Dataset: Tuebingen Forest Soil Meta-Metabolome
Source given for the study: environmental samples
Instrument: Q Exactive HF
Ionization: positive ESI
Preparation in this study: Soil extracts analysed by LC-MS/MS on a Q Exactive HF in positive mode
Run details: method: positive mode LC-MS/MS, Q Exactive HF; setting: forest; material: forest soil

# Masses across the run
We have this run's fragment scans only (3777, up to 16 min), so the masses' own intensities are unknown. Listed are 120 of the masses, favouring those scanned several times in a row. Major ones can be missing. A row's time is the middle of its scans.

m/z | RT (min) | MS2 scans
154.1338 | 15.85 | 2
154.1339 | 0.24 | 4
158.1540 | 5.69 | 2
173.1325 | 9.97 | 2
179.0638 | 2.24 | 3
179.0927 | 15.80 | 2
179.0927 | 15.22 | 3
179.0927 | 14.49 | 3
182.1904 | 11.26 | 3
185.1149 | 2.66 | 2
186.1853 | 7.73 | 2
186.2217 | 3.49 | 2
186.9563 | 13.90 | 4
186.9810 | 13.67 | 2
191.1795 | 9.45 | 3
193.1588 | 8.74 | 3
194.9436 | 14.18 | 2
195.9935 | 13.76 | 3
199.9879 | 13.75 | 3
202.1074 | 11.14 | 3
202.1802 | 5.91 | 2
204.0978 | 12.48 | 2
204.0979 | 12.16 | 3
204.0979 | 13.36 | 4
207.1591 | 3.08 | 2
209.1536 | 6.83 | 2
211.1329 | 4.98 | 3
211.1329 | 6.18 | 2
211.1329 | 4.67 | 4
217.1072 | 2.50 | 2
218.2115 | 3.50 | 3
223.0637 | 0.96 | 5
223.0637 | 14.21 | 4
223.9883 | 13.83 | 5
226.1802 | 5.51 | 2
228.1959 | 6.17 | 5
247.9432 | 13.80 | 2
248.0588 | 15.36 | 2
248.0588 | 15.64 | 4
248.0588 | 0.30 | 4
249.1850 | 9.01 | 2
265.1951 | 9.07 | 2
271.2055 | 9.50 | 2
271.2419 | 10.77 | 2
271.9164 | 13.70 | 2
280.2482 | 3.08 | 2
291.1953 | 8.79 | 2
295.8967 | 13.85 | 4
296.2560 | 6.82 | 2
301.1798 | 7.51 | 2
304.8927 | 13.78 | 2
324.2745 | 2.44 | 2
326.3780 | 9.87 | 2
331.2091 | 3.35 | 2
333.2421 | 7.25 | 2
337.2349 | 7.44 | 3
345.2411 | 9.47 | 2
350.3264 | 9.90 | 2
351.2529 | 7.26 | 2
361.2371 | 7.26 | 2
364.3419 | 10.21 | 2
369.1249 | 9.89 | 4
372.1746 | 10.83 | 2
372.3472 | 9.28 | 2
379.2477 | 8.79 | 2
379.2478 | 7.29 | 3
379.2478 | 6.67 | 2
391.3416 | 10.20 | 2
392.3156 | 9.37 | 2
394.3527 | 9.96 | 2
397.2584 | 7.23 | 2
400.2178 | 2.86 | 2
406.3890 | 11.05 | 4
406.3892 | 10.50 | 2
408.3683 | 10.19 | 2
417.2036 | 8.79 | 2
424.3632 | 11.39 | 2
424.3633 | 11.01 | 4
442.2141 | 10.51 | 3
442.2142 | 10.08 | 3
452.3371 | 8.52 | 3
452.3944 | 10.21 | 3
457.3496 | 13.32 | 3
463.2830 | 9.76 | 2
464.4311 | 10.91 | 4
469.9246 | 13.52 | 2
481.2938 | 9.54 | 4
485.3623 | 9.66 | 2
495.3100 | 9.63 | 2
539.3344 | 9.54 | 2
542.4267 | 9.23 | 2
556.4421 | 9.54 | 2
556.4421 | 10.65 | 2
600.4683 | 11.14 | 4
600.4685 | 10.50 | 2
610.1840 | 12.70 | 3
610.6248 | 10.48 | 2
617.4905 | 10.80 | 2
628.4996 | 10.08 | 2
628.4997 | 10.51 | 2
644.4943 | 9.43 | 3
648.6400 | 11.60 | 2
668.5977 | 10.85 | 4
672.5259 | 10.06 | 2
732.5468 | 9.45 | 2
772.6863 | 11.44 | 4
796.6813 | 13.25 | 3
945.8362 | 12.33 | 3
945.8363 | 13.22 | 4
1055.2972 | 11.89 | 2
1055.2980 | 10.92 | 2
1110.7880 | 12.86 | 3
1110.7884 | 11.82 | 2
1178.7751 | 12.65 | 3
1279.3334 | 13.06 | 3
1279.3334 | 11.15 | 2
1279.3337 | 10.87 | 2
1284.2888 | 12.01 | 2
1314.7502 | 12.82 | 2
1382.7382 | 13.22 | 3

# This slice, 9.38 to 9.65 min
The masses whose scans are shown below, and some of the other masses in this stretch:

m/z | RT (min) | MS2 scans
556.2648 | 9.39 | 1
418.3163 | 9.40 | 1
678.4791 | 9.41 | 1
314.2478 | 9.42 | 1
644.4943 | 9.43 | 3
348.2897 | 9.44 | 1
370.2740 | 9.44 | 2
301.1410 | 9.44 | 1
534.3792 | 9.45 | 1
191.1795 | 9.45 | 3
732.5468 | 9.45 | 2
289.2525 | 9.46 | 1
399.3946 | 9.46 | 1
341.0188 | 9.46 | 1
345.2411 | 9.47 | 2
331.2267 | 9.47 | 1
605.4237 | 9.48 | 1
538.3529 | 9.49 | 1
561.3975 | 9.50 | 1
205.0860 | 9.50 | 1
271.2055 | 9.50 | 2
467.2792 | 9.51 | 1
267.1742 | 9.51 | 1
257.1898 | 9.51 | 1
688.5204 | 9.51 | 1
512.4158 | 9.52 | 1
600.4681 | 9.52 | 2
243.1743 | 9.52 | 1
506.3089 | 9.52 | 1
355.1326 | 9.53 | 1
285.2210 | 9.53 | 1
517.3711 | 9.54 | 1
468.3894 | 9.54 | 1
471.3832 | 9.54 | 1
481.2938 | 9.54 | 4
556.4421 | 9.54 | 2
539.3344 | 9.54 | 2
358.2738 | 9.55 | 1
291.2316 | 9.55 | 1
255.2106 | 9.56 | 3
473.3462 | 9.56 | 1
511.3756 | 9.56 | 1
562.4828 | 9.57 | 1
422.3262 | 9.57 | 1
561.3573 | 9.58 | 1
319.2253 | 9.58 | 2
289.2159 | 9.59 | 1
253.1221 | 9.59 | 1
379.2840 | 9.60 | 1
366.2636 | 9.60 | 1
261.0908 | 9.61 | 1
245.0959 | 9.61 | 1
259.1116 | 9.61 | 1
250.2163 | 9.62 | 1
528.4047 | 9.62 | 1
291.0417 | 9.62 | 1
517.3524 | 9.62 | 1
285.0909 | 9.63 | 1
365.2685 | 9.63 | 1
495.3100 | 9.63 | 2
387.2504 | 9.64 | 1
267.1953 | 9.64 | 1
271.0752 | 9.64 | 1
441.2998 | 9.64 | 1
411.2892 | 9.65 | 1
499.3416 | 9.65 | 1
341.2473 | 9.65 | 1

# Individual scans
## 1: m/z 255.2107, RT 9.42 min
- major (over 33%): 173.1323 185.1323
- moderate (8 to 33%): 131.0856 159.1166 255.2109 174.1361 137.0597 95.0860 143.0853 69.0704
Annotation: Ion formula C19H27+; adduct and structure open.
Peak assignments: 69.0704 = C5H9+; 95.0860 = C7H11+; 131.0856 = C10H11+; 143.0853 = C11H11+; 159.1166 = C12H15+ (C7H12 lost); 173.1323 = C13H17+ (C6H10 lost); 185.1323 = C14H17+ (C5H10 lost); 255.2109 = C19H27+ (precursor)

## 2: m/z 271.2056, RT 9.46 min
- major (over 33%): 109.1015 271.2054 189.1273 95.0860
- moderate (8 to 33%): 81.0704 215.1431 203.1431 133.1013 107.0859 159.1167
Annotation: Ion formula C19H27O+; adduct and structure open.
Peak assignments: 81.0704 = C6H9+; 95.0860 = C7H11+; 107.0859 = C8H11+; 109.1015 = C8H13+; 133.1013 = C10H13+; 159.1167 = C12H15+; 189.1273 = C13H17O+ (C6H10 lost); 203.1431 = C14H19O+ (C5H8 lost); 215.1431 = C15H19O+ (C4H8 lost); 271.2054 = C19H27O+ (precursor)

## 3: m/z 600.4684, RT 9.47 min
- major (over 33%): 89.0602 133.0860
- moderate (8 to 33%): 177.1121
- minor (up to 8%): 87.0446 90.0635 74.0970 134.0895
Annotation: Polidocanol, CCCCCCCCCCCCOCCOCCOCCOCCOCCOCCOCCOCCOCCO or a close isomer (C30H62O10, [M+NH4]+). Class: Organooxygen compounds.
Peak assignments: 87.0446 = C4H7O2+; 89.0602 = C4H9O2+; 133.0860 = C6H13O3+; 177.1121 = C8H17O4+
Chance of each structure for C30H62O10 [M+NH4]+: 44% Polidocanol, CCCCCCCCCCCCOCCOCCOCCOCCOCCOCCOCCOCCOCCO; 56% not listed

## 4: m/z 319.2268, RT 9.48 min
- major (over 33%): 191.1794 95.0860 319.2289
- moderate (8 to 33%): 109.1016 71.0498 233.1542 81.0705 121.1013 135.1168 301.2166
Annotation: Ion formula C20H31O3+; adduct and structure open.
Peak assignments: 71.0498 = C4H7O+; 81.0705 = C6H9+; 95.0860 = C7H11+; 109.1016 = C8H13+; 121.1013 = C9H13+; 135.1168 = C10H15+; 191.1794 = C14H23+; 233.1542 = C15H21O2+ (C5H10O lost); 301.2166 = C20H29O2+ (H2O lost); 319.2289 = C20H31O3+ (precursor)

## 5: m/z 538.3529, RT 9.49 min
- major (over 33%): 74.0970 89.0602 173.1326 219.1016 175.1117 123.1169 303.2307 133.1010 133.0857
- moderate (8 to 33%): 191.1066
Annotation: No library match. No formula scored well. Fragments with one fitting formula: 173.1326 C13H17+, 123.1169 C9H15+, 89.0602 C4H9O2+, 74.0970 C4H12N+. Commonly read as 89.0602 (polyethylene glycol unit), though other structures fit.

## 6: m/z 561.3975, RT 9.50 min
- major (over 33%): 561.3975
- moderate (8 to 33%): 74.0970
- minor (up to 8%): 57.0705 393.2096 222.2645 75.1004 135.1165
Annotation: Best ion formula, uncertain: C28H58NaO9+. Another ion of the same compound would help confirm this.

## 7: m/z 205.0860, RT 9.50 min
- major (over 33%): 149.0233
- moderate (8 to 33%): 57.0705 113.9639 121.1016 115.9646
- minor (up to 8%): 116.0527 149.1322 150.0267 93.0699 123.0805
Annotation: Tentatively Monobutyl phthalate, CCCCOC(=O)c1ccccc1C(=O)O (C12H14O4, [M+H-H2O]+).
Peak assignments: 57.0705 = C4H9+; 93.0699 = C7H9+; 121.1016 = C9H13+ (C3O3 lost); 123.0805 = C8H11O+ (C4H2O2 lost); 149.0233 = C8H5O3+ (C4H8 lost)
Chance of each structure for C12H14O4 [M+H-H2O]+: 54% Monobutyl phthalate, CCCCOC(=O)c1ccccc1C(=O)O; 46% not listed

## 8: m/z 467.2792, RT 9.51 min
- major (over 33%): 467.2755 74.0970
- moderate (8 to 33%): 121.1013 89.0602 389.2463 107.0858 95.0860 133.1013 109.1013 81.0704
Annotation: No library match. No formula scored well. Fragments with one fitting formula: 133.1013 C10H13+, 121.1013 C9H13+, 109.1013 C8H13+, 107.0858 C8H11+, 95.0860 C7H11+, 89.0602 C4H9O2+, 81.0704 C6H9+, 74.0970 C4H12N+. Commonly read as 89.0602 (polyethylene glycol unit), though other structures fit.

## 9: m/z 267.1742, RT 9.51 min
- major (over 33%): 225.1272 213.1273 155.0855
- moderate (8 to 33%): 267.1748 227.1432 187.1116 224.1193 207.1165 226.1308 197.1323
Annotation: Ion formula C19H23O+; adduct and structure open.
Peak assignments: 155.0855 = C12H11+; 187.1116 = C13H15O+ (C6H8 lost); 197.1323 = C15H17+ (C4H6O lost); 207.1165 = C16H15+ (C3H8O lost); 213.1273 = C15H17O+ (C4H6 lost); 224.1193 = C16H16O+•; 225.1272 = C16H17O+ (C3H6 lost); 227.1432 = C16H19O+ (C3H4 lost); 267.1748 = C19H23O+ (precursor)

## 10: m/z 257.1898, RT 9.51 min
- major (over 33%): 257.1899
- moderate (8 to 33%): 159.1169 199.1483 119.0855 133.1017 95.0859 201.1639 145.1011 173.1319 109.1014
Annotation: Ion formula C18H25O+; adduct and structure open.
Peak assignments: 95.0859 = C7H11+; 109.1014 = C8H13+; 119.0855 = C9H11+; 133.1017 = C10H13+; 145.1011 = C11H13+; 159.1169 = C12H15+ (C6H10O lost); 173.1319 = C13H17+ (C5H8O lost); 199.1483 = C15H19+ (C3H6O lost); 201.1639 = C15H21+ (C3H4O lost); 257.1899 = C18H25O+ (precursor)

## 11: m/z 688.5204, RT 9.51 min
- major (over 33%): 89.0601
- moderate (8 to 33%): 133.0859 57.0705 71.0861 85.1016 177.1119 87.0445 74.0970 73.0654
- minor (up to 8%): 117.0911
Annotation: Tentatively CCCCCCCCCCCCOCCOCCOCCOCCOCCOCCOCCOCCOCCOCCOCCO or a related isomer (C34H70O12, [M+NH4]+).
Peak assignments: 57.0705 = C4H9+; 71.0861 = C5H11+; 73.0654 = C4H9O+; 85.1016 = C6H13+; 87.0445 = C4H7O2+; 89.0601 = C4H9O2+; 117.0911 = C6H13O2+; 133.0859 = C6H13O3+; 177.1119 = C8H17O4+

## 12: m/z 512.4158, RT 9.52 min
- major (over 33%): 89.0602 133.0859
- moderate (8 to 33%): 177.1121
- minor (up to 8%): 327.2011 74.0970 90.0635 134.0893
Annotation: Tentatively Dodecylheptaglycol, CCCCCCCCCCCCOCCOCCOCCOCCOCCOCCOCCO or a related isomer (C26H54O8, [M+NH4]+).
Peak assignments: 89.0602 = C4H9O2+; 133.0859 = C6H13O3+; 177.1121 = C8H17O4+

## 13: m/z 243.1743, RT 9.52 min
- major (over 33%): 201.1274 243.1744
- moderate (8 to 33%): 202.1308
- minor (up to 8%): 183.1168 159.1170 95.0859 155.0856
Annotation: Ion C17H23O+, likely [M+H]+ of C17H22O; structure open.
Peak assignments: 159.1170 = C12H15+ (C5H8O lost); 183.1168 = C14H15+ (C3H8O lost); 201.1274 = C14H17O+ (C3H6 lost); 243.1744 = C17H23O+ (precursor)

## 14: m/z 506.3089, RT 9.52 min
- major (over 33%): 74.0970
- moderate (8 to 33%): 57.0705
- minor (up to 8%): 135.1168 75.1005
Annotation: C30H38F2N5+ fits the precursor's mass; [M+H]+ of C30H37F2N5. Structure not assigned.
Peak assignments: 57.0705 = C4H9+; 74.0970 = C4H12N+

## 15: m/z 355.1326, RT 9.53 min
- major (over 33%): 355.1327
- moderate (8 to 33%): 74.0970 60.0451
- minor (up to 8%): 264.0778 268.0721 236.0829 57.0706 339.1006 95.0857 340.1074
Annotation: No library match. No formula scored well. Fragments with one fitting formula: 95.0857 C7H11+, 74.0970 C4H12N+.

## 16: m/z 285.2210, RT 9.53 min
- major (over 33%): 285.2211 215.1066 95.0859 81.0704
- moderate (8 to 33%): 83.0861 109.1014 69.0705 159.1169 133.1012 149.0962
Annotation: Ion formula C20H29O+; adduct and structure open.
Peak assignments: 69.0705 = C5H9+; 81.0704 = C6H9+; 83.0861 = C6H11+; 95.0859 = C7H11+; 109.1014 = C8H13+; 133.1012 = C10H13+; 149.0962 = C10H13O+; 159.1169 = C12H15+; 285.2211 = C20H29O+ (precursor)

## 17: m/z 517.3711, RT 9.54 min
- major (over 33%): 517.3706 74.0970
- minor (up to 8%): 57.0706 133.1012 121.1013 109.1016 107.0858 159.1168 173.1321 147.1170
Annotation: Ion formula C26H54NaO8+; adduct and structure open. Another ion of the same compound would help confirm this.

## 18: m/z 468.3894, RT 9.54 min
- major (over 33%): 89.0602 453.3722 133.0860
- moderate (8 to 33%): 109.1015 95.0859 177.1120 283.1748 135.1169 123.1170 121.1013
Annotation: Ion C24H54NO7+, likely [M+NH4]+ of C24H50O7; structure open. A better scan would help confirm this.
Peak assignments: 95.0859 = C7H11+; 109.1015 = C8H13+; 121.1013 = C9H13+; 123.1170 = C9H15+; 135.1169 = C10H15+; 283.1748 = C12H27O7+
Chance of each structure for C24H50O7 [M+NH4]+: 37% Hexaethylene glycol monododecyl ether, CCCCCCCCCCCCOCCOCCOCCOCCOCCOCCO; 63% not listed

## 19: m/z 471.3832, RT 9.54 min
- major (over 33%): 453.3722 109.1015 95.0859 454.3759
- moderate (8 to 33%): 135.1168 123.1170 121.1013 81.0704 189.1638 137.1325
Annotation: Ion formula C31H51O3+; adduct and structure open.
Peak assignments: 81.0704 = C6H9+; 95.0859 = C7H11+; 109.1015 = C8H13+; 121.1013 = C9H13+; 123.1170 = C9H15+; 135.1168 = C10H15+; 137.1325 = C10H17+; 189.1638 = C14H21+

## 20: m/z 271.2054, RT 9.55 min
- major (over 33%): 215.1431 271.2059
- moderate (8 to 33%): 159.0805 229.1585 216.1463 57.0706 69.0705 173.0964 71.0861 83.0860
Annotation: Ion formula C19H27O+; adduct and structure open.
Peak assignments: 57.0706 = C4H9+; 69.0705 = C5H9+; 71.0861 = C5H11+; 83.0860 = C6H11+; 159.0805 = C11H11O+; 173.0964 = C12H13O+ (C7H14 lost); 215.1431 = C15H19O+ (C4H8 lost); 229.1585 = C16H21O+ (C3H6 lost); 271.2059 = C19H27O+ (precursor)

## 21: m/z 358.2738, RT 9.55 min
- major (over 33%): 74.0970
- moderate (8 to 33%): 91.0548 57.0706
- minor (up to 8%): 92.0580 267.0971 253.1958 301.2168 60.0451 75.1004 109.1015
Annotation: Best ion formula, uncertain: C23H36NO2+.
Peak assignments: 57.0706 = C4H9+; 60.0451 = C2H6NO+; 74.0970 = C4H12N+; 91.0548 = C7H7+; 253.1958 = C19H25+; 301.2168 = C20H29O2+ (C3H7N lost)
Chance of each structure for C23H35NO2 [M+H]+: 14% CC(C)CC(=O)C1CCC2C3CCC4NC(=O)C=CC4(C)C3CCC12C; 86% not listed

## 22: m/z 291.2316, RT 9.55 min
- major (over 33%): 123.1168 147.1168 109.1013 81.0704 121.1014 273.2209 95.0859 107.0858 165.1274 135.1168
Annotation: Best ion formula, uncertain: C19H31O2+.
Peak assignments: 81.0704 = C6H9+; 95.0859 = C7H11+; 107.0858 = C8H11+; 109.1013 = C8H13+; 121.1014 = C9H13+; 123.1168 = C9H15+; 135.1168 = C10H15+; 147.1168 = C11H15+; 165.1274 = C11H17O+

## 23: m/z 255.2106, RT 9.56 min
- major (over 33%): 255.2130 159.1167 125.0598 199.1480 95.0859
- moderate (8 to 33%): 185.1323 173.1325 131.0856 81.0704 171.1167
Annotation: Best ion formula, uncertain: C19H27+.
Peak assignments: 81.0704 = C6H9+; 95.0859 = C7H11+; 131.0856 = C10H11+; 159.1167 = C12H15+ (C7H12 lost); 171.1167 = C13H15+ (C6H12 lost); 173.1325 = C13H17+ (C6H10 lost); 185.1323 = C14H17+ (C5H10 lost); 199.1480 = C15H19+ (C4H8 lost); 255.2130 = C19H27+ (precursor)

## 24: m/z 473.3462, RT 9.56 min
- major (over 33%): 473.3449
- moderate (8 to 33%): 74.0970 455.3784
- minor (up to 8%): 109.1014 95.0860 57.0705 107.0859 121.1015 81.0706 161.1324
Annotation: Comes out with scan 18, and the two masses fit one molecule, C24H50O7, as [M+NH4]+ there and [M+Na]+ here. That would make the ion C24H50NaO7+.

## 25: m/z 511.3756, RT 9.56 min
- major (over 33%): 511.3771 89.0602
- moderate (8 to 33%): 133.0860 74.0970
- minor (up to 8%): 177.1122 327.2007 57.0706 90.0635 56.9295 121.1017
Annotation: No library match. Ranked ion formulas (unconfirmed): C28H51N2O6+, score 0.15. Fragments with one fitting formula: 133.0860 C6H13O3+, 89.0602 C4H9O2+, 74.0970 C4H12N+. Commonly read as 133.0860 (polyethylene glycol unit), 89.0602 (polyethylene glycol unit), though other structures fit.

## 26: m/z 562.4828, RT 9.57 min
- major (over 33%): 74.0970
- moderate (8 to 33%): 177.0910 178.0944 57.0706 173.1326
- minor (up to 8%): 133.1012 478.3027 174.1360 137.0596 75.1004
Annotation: Best ion formula, uncertain: C35H64NO4+.
Peak assignments: 57.0706 = C4H9+; 133.1012 = C10H13+; 137.0596 = C8H9O2+; 173.1326 = C13H17+; 177.0910 = C11H13O2+

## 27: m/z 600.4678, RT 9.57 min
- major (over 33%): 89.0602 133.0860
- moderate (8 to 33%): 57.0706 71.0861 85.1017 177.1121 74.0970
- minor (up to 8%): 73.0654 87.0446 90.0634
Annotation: Ion formula C30H66NO10+; adduct and structure open.
Peak assignments: 57.0706 = C4H9+; 71.0861 = C5H11+; 73.0654 = C4H9O+; 85.1017 = C6H13+; 87.0446 = C4H7O2+; 89.0602 = C4H9O2+; 133.0860 = C6H13O3+; 177.1121 = C8H17O4+

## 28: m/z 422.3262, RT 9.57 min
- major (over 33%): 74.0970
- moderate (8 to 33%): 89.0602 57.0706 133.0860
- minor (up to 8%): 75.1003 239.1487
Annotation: Ion formula C25H44NO4+; adduct and structure open.
Peak assignments: 57.0706 = C4H9+

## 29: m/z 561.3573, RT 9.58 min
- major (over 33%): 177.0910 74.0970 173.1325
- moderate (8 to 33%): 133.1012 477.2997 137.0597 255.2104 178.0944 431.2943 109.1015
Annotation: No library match. No formula scored well. Fragments with one fitting formula: 173.1325 C13H17+, 133.1012 C10H13+, 109.1015 C8H13+, 74.0970 C4H12N+.

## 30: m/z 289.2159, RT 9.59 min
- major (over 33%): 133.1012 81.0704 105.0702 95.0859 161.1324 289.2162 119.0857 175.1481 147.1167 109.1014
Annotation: Ion formula C19H29O2+; adduct and structure open.
Peak assignments: 81.0704 = C6H9+; 95.0859 = C7H11+; 105.0702 = C8H9+; 109.1014 = C8H13+; 119.0857 = C9H11+; 133.1012 = C10H13+; 147.1167 = C11H15+; 161.1324 = C12H17+; 175.1481 = C13H19+; 289.2162 = C19H29O2+ (precursor)

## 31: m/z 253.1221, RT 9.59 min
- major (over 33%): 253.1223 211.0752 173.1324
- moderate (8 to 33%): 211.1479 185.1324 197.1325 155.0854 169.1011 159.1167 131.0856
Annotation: Best ion formula, uncertain: C17H17O2+.
Peak assignments: 131.0856 = C10H11+; 155.0854 = C12H11+ (C5H6O2 lost); 169.1011 = C13H13+ (C4H4O2 lost); 197.1325 = C15H17+ (C2O2 lost); 211.0752 = C14H11O2+ (C3H6 lost); 253.1223 = C17H17O2+ (precursor)

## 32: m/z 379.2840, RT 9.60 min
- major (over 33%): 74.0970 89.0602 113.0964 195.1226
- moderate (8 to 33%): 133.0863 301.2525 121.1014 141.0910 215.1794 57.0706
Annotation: Ion C23H39O4+, likely [M+H]+ of C23H38O4; structure open.
Peak assignments: 57.0706 = C4H9+; 113.0964 = C7H13O+; 121.1014 = C9H13+; 141.0910 = C8H13O2+; 215.1794 = C16H23+; 301.2525 = C21H33O+ (C2H6O3 lost)

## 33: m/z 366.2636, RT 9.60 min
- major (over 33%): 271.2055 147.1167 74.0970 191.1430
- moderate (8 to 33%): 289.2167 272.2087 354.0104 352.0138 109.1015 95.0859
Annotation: Ion formula C21H36NO4+; adduct and structure open.
Peak assignments: 95.0859 = C7H11+; 109.1015 = C8H13+; 147.1167 = C11H15+; 191.1430 = C13H19O+; 271.2055 = C19H27O+; 289.2167 = C19H29O2+ (C2H7NO2 lost)

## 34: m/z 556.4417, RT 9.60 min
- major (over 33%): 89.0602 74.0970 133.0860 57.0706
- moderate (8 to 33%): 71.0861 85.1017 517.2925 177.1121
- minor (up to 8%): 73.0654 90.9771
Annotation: Ion formula C28H62NO9+; adduct and structure open.
Peak assignments: 57.0706 = C4H9+; 71.0861 = C5H11+; 73.0654 = C4H9O+; 85.1017 = C6H13+; 89.0602 = C4H9O2+; 133.0860 = C6H13O3+; 177.1121 = C8H17O4+

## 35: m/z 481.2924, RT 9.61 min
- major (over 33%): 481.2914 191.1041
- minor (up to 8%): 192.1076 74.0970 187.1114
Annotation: Ion C28H42NaO5+, likely [M+Na]+ of C28H42O5; structure open.
Peak assignments: 191.1041 = C10H16NaO2+; 481.2914 = C28H42NaO5+ (precursor)

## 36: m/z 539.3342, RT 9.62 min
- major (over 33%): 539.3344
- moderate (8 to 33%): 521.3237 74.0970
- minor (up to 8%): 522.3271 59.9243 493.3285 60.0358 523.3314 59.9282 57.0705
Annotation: Ion C31H48NaO6+, likely [M+Na]+ of C31H48O6; structure open.
Peak assignments: 57.0705 = C4H9+; 493.3285 = C30H46NaO4+ (CH2O2 lost); 521.3237 = C31H46NaO5+ (H2O lost); 539.3344 = C31H48NaO6+ (precursor)

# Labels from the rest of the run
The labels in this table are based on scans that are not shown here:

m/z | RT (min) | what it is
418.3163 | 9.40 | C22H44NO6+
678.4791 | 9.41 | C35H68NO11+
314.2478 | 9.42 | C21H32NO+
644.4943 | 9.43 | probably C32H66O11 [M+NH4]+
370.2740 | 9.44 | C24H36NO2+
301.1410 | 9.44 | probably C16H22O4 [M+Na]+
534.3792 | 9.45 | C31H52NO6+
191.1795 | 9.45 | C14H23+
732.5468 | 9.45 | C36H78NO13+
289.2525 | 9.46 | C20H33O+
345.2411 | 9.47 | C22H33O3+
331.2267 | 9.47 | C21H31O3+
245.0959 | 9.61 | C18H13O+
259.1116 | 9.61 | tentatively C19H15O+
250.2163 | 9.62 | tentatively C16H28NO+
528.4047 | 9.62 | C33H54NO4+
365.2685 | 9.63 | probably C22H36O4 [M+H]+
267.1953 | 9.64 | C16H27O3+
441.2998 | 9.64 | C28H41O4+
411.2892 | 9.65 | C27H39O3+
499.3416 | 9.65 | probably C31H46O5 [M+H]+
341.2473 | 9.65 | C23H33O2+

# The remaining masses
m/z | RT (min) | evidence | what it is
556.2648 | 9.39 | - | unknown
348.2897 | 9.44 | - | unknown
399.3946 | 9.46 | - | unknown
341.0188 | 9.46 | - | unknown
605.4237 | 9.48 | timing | probably [M+Na]+ of the molecule that gives 600.4681 (Polidocanol or an isomer), usually a lab contaminant
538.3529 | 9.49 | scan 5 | unknown
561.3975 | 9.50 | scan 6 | tentatively C28H58NaO9+, in a PEG-type series, so probably a contaminant
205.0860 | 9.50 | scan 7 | tentatively Monobutyl phthalate, C12H14O4 [M+H-H2O]+, usually a lab contaminant
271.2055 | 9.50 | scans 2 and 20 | C19H27O+
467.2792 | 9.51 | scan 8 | unknown
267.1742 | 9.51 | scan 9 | C19H23O+
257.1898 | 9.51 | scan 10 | C18H25O+
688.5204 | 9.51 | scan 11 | tentatively CCCCCCCCCCCCOCCOCCOCCOCCOCCOCCOCCOCCOCCOCCOCCO or an isomer, C34H70O12 [M+NH4]+, usually a lab contaminant
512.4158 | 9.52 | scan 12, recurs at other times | tentatively Dodecylheptaglycol or an isomer, C26H54O8 [M+NH4]+, usually a lab contaminant (perhaps background, or a peak's tail)
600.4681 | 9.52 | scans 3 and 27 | Polidocanol or an isomer, C30H62O10 [M+NH4]+, usually a lab contaminant
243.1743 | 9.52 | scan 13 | probably C17H22O [M+H]+
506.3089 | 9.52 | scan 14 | probably C30H37F2N5 [M+H]+
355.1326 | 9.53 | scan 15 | unknown
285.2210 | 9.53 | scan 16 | C20H29O+
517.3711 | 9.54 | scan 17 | probably C26H54NaO8+, in a PEG-type series, so probably a contaminant
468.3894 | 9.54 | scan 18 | probably C24H50O7 [M+NH4]+
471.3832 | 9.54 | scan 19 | C31H51O3+
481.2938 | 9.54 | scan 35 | probably C28H42O5 [M+Na]+
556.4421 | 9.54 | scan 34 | C28H62NO9+
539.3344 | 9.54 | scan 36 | probably C31H48O6 [M+Na]+
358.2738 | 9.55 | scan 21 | tentatively C23H36NO2+
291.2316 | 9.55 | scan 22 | tentatively C19H31O2+
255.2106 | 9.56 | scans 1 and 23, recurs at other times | C19H27+ (perhaps background, or a peak's tail)
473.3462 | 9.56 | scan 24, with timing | probably [M+Na]+ of the molecule that gives 468.3894 (C24H50O7)
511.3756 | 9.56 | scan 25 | unknown
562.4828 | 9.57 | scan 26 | tentatively C35H64NO4+
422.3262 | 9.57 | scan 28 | C25H44NO4+
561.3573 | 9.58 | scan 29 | unknown
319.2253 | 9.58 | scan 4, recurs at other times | C20H31O3+ (perhaps background, or a peak's tail)
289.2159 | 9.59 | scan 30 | C19H29O2+
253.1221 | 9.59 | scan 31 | tentatively C17H17O2+
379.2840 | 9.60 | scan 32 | probably C23H38O4 [M+H]+
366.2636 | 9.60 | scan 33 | C21H36NO4+
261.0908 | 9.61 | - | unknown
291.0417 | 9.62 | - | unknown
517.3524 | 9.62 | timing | probably [M+H]+ of the molecule that gives 539.3344 (C31H48O6)
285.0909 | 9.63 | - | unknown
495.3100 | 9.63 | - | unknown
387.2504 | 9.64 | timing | probably [M+Na]+ of the molecule that gives 365.2685 (C22H36O4)
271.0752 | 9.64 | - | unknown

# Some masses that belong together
- At 9.52 min, 2 masses probably come from one molecule, Polidocanol or an isomer (C30H62O10), usually a lab contaminant: 600.4681 [M+NH4]+ and 605.4237 [M+Na]+.
- At 9.54 min, 2 masses probably come from one molecule, C24H50O7: 468.3894 [M+NH4]+ and 473.3462 [M+Na]+.
- At 9.54 min, 2 masses probably come from one molecule, C31H48O6: 539.3344 [M+Na]+ and 517.3524 [M+H]+.
- At 9.63 min, 2 masses probably come from one molecule, C22H36O4: 365.2685 [M+H]+ and 387.2504 [M+Na]+.